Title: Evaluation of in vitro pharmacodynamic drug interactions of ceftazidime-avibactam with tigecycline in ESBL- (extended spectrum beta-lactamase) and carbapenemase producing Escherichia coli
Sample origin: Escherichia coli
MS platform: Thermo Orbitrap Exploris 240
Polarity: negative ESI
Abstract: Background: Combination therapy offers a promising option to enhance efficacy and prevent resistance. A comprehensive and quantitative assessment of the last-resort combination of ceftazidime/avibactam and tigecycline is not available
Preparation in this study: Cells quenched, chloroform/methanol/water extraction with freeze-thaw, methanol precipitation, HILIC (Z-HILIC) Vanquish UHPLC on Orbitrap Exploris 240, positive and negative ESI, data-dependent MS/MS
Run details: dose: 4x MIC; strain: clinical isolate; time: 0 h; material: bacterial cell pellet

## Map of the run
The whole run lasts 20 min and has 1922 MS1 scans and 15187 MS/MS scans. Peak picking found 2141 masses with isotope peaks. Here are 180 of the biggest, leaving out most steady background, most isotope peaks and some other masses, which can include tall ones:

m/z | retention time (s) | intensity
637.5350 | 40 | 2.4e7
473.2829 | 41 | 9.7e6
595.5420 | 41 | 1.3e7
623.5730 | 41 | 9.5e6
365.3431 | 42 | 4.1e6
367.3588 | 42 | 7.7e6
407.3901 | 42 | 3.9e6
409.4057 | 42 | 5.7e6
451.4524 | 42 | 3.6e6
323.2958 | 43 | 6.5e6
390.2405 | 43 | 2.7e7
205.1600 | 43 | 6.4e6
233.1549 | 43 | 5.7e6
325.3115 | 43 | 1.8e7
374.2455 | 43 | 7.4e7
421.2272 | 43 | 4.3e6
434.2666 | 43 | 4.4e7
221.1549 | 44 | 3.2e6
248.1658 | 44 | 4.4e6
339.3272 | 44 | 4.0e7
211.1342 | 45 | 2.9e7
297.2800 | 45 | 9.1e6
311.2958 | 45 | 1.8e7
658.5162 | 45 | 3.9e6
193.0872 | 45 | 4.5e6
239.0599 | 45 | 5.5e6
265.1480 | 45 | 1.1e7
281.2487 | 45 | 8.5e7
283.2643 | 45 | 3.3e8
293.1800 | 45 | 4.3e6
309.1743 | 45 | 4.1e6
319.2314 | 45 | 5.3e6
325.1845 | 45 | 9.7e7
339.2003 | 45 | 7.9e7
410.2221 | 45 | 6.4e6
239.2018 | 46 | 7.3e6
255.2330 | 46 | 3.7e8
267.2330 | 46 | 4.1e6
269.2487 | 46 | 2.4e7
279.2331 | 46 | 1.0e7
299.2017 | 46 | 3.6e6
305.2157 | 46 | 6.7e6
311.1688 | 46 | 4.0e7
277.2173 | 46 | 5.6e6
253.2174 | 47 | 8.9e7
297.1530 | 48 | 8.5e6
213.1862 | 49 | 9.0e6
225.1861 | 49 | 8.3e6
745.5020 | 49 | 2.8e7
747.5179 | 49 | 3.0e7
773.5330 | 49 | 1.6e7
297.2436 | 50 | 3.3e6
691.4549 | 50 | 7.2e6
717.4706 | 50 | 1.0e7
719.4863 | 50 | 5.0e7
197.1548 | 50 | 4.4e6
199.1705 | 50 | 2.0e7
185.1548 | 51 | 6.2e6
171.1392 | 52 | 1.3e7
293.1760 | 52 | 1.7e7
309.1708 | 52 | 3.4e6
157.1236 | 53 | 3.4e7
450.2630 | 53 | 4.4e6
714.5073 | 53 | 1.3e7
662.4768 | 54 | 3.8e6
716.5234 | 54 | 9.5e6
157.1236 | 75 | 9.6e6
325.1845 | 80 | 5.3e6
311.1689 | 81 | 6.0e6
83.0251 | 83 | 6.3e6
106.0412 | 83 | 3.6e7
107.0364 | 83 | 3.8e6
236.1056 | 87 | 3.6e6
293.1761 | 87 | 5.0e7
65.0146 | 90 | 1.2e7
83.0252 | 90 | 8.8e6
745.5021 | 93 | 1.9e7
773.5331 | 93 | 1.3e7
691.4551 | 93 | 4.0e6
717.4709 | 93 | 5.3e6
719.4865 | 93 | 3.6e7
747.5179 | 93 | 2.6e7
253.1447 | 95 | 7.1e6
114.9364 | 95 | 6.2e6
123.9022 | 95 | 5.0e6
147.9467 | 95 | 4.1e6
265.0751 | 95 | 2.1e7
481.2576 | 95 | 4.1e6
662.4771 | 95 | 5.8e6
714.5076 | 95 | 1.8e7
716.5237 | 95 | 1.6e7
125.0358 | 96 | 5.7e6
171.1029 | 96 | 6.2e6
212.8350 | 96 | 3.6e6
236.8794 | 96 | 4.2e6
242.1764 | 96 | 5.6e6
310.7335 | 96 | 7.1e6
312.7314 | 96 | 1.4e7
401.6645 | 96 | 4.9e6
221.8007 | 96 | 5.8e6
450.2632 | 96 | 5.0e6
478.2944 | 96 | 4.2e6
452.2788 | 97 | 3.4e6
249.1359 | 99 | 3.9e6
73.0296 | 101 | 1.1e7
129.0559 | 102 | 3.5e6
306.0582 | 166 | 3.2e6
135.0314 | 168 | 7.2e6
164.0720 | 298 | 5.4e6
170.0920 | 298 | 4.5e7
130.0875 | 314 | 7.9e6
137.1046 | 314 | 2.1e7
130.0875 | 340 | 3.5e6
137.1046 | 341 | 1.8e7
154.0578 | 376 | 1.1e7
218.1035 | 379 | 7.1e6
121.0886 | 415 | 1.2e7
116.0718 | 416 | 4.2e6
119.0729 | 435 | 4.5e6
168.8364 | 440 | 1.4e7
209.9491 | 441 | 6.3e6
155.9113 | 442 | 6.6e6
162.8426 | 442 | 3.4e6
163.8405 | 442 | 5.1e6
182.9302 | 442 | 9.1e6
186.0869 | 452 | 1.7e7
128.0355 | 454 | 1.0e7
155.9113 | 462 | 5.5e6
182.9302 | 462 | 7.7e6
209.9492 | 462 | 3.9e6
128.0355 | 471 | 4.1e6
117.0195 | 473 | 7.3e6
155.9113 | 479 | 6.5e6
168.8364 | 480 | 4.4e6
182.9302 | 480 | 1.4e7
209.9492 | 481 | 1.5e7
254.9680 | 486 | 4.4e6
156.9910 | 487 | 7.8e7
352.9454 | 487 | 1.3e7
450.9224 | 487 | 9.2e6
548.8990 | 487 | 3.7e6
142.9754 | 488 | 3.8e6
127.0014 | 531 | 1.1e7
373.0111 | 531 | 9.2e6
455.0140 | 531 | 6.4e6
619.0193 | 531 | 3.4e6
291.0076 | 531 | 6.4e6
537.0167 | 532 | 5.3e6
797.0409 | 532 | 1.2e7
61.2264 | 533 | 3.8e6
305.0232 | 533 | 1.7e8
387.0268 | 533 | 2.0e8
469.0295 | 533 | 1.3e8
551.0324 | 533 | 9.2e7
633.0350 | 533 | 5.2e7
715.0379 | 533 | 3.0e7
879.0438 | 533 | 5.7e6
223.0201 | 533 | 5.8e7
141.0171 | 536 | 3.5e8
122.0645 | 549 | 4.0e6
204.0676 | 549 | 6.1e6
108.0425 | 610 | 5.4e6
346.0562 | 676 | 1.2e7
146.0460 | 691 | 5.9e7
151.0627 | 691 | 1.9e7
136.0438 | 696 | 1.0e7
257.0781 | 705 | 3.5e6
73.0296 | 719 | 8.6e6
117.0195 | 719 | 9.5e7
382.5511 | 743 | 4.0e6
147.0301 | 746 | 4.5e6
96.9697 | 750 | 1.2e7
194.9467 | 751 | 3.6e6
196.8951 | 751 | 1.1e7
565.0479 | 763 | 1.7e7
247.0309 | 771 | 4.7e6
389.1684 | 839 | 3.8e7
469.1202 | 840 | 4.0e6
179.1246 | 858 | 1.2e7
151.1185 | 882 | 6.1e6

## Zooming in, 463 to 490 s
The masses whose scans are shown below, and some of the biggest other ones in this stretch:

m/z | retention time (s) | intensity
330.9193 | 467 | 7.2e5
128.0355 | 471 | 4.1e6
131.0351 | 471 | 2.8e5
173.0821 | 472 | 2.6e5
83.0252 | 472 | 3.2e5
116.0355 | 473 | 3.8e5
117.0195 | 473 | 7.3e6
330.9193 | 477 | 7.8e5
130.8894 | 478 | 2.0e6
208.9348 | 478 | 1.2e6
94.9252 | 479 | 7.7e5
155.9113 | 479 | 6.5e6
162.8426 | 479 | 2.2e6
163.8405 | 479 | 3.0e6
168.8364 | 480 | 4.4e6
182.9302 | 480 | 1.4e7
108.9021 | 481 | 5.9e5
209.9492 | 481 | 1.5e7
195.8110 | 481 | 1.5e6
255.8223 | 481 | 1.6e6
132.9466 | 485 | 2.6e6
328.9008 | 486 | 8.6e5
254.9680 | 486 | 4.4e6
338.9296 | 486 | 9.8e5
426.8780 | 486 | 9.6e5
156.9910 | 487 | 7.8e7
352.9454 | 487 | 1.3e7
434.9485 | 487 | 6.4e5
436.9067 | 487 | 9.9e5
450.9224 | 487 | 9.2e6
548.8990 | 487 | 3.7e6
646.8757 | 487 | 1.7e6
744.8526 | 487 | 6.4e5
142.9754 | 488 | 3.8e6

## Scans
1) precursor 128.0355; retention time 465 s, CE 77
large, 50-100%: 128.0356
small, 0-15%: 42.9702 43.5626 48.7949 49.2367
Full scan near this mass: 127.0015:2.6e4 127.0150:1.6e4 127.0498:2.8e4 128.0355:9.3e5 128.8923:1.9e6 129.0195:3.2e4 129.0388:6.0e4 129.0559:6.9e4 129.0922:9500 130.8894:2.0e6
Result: Best ion formula, uncertain: C5H6NO3-. This scan alone may not settle the call.

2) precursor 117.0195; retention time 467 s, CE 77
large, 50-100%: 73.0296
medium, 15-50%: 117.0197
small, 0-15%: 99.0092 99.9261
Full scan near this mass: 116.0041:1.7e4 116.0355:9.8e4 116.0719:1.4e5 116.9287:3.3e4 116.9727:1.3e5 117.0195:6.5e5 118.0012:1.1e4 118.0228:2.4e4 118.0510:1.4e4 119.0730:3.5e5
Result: C4H5O4-; most likely C4H6O4 as [M-H]-. No structure assigned. Estimated probability 0.96.
Chance of each structure for C4H6O4 [M-H]-: Succinic acid, O=C(O)CCC(=O)O, p=0.37 | other, p=0.63
Peaks: 73.0296 C3H5O2- loss of CO2 | 99.0092 C4H3O3- loss of H2O | 117.0197 C4H5O4- (precursor)

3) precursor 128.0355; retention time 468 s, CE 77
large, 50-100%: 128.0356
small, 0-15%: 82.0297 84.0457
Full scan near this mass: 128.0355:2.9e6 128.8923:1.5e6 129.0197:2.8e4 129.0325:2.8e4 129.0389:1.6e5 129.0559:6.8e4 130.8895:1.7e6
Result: Composition C5H6NO3-; not identified further. Estimated probability 1.00. Likely class: Carboxylic acids and derivatives.
Peaks: 82.0297 C4H4NO- loss of CH2O2 | 84.0457 C4H6NO- loss of CO2 | 128.0356 C5H6NO3- (precursor)

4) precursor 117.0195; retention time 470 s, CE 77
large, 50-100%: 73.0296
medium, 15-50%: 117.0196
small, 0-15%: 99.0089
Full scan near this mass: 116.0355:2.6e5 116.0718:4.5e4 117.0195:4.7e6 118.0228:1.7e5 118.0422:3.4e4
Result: Tentatively Succinic acid, O=C(O)CCC(=O)O or a related isomer (C4H6O4, [M-H]-). Estimated probability 0.62.
Chance of each structure for C4H6O4 [M-H]-: Succinic acid, O=C(O)CCC(=O)O, p=0.47 | other, p=0.53
Peaks: 73.0296 C3H5O2- loss of CO2 | 99.0089 C4H3O3- loss of H2O | 117.0196 C4H5O4- (precursor)

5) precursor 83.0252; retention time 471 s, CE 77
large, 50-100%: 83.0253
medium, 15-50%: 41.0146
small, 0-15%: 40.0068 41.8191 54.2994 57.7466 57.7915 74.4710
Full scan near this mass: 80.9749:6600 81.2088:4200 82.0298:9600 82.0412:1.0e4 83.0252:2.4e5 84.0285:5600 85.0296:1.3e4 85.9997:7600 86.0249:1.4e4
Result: C3H3N2O-; most likely C3H4N2O as [M-H]-. No structure assigned. Estimated probability 0.98.
Chance of each structure for C3H4N2O [M-H]-: N-cyanoacetamide, CC(=O)NC#N, p=0.45 | other, p=0.55

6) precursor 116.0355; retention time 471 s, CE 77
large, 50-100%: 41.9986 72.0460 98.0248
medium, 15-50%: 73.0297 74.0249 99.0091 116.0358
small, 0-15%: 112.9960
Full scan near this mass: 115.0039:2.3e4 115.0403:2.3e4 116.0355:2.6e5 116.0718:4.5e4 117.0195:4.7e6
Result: Composition C4H6NO3-; not identified further. Estimated probability 1.00.
Peaks: 41.9986 CNO- loss of C3H6O2 | 72.0460 C3H6NO- loss of CO2 | 73.0297 C3H5O2- loss of HNCO | 74.0249 C2H4NO2- loss of C2H2O | 98.0248 C4H4NO2- loss of H2O | 99.0091 C4H3O3- loss of NH3 | 116.0358 C4H6NO3- (precursor)

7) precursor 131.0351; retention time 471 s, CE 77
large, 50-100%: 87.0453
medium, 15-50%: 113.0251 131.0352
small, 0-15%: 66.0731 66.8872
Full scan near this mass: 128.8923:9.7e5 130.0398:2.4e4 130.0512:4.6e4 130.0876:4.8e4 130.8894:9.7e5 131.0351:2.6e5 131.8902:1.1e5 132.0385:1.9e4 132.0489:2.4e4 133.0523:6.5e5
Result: C5H7O4-; most likely C5H8O4 as [M-H]-. No structure assigned. Estimated probability 0.98.
Chance of each structure for C5H8O4 [M-H]-: Glutaric acid, O=C(O)CCCC(=O)O, p=0.36 | Methylsuccinic acid, CC(CC(=O)O)C(=O)O, p=0.06 | 2-hydroxy-2-methyl-3-oxobutanoic acid, CC(=O)C(C)(O)C(=O)O, p=0.05 | other, p=0.53
Peaks: 87.0453 C4H7O2- loss of CO2 | 113.0251 C5H5O3- loss of H2O | 131.0352 C5H7O4- (precursor)

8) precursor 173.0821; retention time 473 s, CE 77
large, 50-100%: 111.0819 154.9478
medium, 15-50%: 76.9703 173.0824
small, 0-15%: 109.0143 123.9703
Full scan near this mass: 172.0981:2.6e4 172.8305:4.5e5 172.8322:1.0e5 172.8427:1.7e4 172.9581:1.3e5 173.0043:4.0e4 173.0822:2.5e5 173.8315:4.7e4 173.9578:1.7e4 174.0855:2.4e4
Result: C8H13O4-; most likely C8H14O4 as [M-H]-. No structure assigned. The spectrum may be mixed.

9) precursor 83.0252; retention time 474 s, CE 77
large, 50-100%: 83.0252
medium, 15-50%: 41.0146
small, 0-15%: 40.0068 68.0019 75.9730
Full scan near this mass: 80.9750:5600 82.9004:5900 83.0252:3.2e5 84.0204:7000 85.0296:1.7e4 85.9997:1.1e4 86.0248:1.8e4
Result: C3H3N2O-; most likely C3H4N2O as [M-H]-. No structure assigned. Estimated probability 0.99.
Chance of each structure for C3H4N2O [M-H]-: N-cyanoacetamide, CC(=O)NC#N, p=0.43 | other, p=0.57
Peaks: 68.0019 C2N2O-• | 83.0252 C3H3N2O- (precursor)

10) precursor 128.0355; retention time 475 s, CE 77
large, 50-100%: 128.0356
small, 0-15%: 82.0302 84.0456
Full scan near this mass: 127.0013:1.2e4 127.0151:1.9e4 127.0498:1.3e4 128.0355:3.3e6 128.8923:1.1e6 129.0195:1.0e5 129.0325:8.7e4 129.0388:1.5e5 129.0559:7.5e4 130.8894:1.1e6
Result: Composition C5H6NO3-; not identified further. Estimated probability 1.00. Likely class: Carboxylic acids and derivatives.
Peaks: 82.0302 C4H4NO- loss of CH2O2 | 84.0456 C4H6NO- loss of CO2 | 128.0356 C5H6NO3- (precursor)

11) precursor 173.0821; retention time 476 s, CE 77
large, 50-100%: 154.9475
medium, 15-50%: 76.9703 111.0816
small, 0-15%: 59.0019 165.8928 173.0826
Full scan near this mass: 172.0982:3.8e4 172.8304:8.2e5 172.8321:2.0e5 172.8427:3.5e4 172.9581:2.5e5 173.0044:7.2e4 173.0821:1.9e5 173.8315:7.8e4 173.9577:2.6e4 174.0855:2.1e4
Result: C8H13O4-; most likely C8H14O4 as [M-H]-. No structure assigned. The spectrum may be mixed.

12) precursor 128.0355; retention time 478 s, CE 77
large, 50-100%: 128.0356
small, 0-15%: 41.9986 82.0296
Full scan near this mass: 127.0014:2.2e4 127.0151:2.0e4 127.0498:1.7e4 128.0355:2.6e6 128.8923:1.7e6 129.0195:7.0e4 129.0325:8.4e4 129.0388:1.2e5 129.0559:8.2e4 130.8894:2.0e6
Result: Composition C5H6NO3-; not identified further. Estimated probability 0.99.
Peaks: 41.9986 CNO- loss of C4H6O2 | 82.0296 C4H4NO- loss of CH2O2 | 128.0356 C5H6NO3- (precursor)

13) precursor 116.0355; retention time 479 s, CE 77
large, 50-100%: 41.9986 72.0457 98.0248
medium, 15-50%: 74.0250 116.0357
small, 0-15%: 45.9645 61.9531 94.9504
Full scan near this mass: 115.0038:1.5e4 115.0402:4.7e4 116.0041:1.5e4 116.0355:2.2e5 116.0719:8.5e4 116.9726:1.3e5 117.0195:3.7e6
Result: Composition C4H6NO3-; not identified further. Estimated probability 1.00.
Peaks: 41.9986 CNO- loss of C3H6O2 | 72.0457 C3H6NO- loss of CO2 | 74.0250 C2H4NO2- loss of C2H2O | 98.0248 C4H4NO2- loss of H2O | 116.0357 C4H6NO3- (precursor)

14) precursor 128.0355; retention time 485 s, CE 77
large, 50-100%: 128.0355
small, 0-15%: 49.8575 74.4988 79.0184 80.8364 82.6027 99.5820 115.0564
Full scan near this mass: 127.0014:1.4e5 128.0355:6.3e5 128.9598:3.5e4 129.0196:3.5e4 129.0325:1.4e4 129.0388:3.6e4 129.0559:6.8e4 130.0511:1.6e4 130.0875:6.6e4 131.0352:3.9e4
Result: Best ion formula, uncertain: C5H6NO3-. This scan alone may not settle the call.

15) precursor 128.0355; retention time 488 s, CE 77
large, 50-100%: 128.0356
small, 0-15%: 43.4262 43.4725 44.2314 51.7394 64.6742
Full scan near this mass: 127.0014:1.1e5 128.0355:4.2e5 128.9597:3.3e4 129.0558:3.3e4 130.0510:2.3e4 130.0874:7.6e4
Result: Composition C5H6NO3-; not identified further. This scan alone may not settle the call.

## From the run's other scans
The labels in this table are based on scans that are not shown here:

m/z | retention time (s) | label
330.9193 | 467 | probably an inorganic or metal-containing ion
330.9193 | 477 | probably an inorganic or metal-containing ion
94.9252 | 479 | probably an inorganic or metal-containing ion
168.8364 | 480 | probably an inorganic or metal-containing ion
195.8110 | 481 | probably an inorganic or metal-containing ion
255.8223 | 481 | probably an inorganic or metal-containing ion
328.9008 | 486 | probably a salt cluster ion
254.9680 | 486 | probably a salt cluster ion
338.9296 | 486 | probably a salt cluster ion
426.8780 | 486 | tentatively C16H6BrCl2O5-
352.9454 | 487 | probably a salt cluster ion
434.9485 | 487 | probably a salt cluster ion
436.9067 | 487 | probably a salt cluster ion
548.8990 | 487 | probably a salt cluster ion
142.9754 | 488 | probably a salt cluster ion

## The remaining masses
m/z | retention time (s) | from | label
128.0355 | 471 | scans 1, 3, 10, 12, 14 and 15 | tentatively C5H6NO3-
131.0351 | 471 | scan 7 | probably C5H8O4 [M-H]-
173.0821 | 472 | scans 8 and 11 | probably C8H14O4 [M-H]- (the spectrum may be mixed)
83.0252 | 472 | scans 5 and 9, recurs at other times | probably C3H4N2O [M-H]- (perhaps background, or a peak's tail)
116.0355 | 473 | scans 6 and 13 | C4H6NO3-
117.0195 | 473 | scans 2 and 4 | tentatively Succinic acid or an isomer, C4H6O4 [M-H]-
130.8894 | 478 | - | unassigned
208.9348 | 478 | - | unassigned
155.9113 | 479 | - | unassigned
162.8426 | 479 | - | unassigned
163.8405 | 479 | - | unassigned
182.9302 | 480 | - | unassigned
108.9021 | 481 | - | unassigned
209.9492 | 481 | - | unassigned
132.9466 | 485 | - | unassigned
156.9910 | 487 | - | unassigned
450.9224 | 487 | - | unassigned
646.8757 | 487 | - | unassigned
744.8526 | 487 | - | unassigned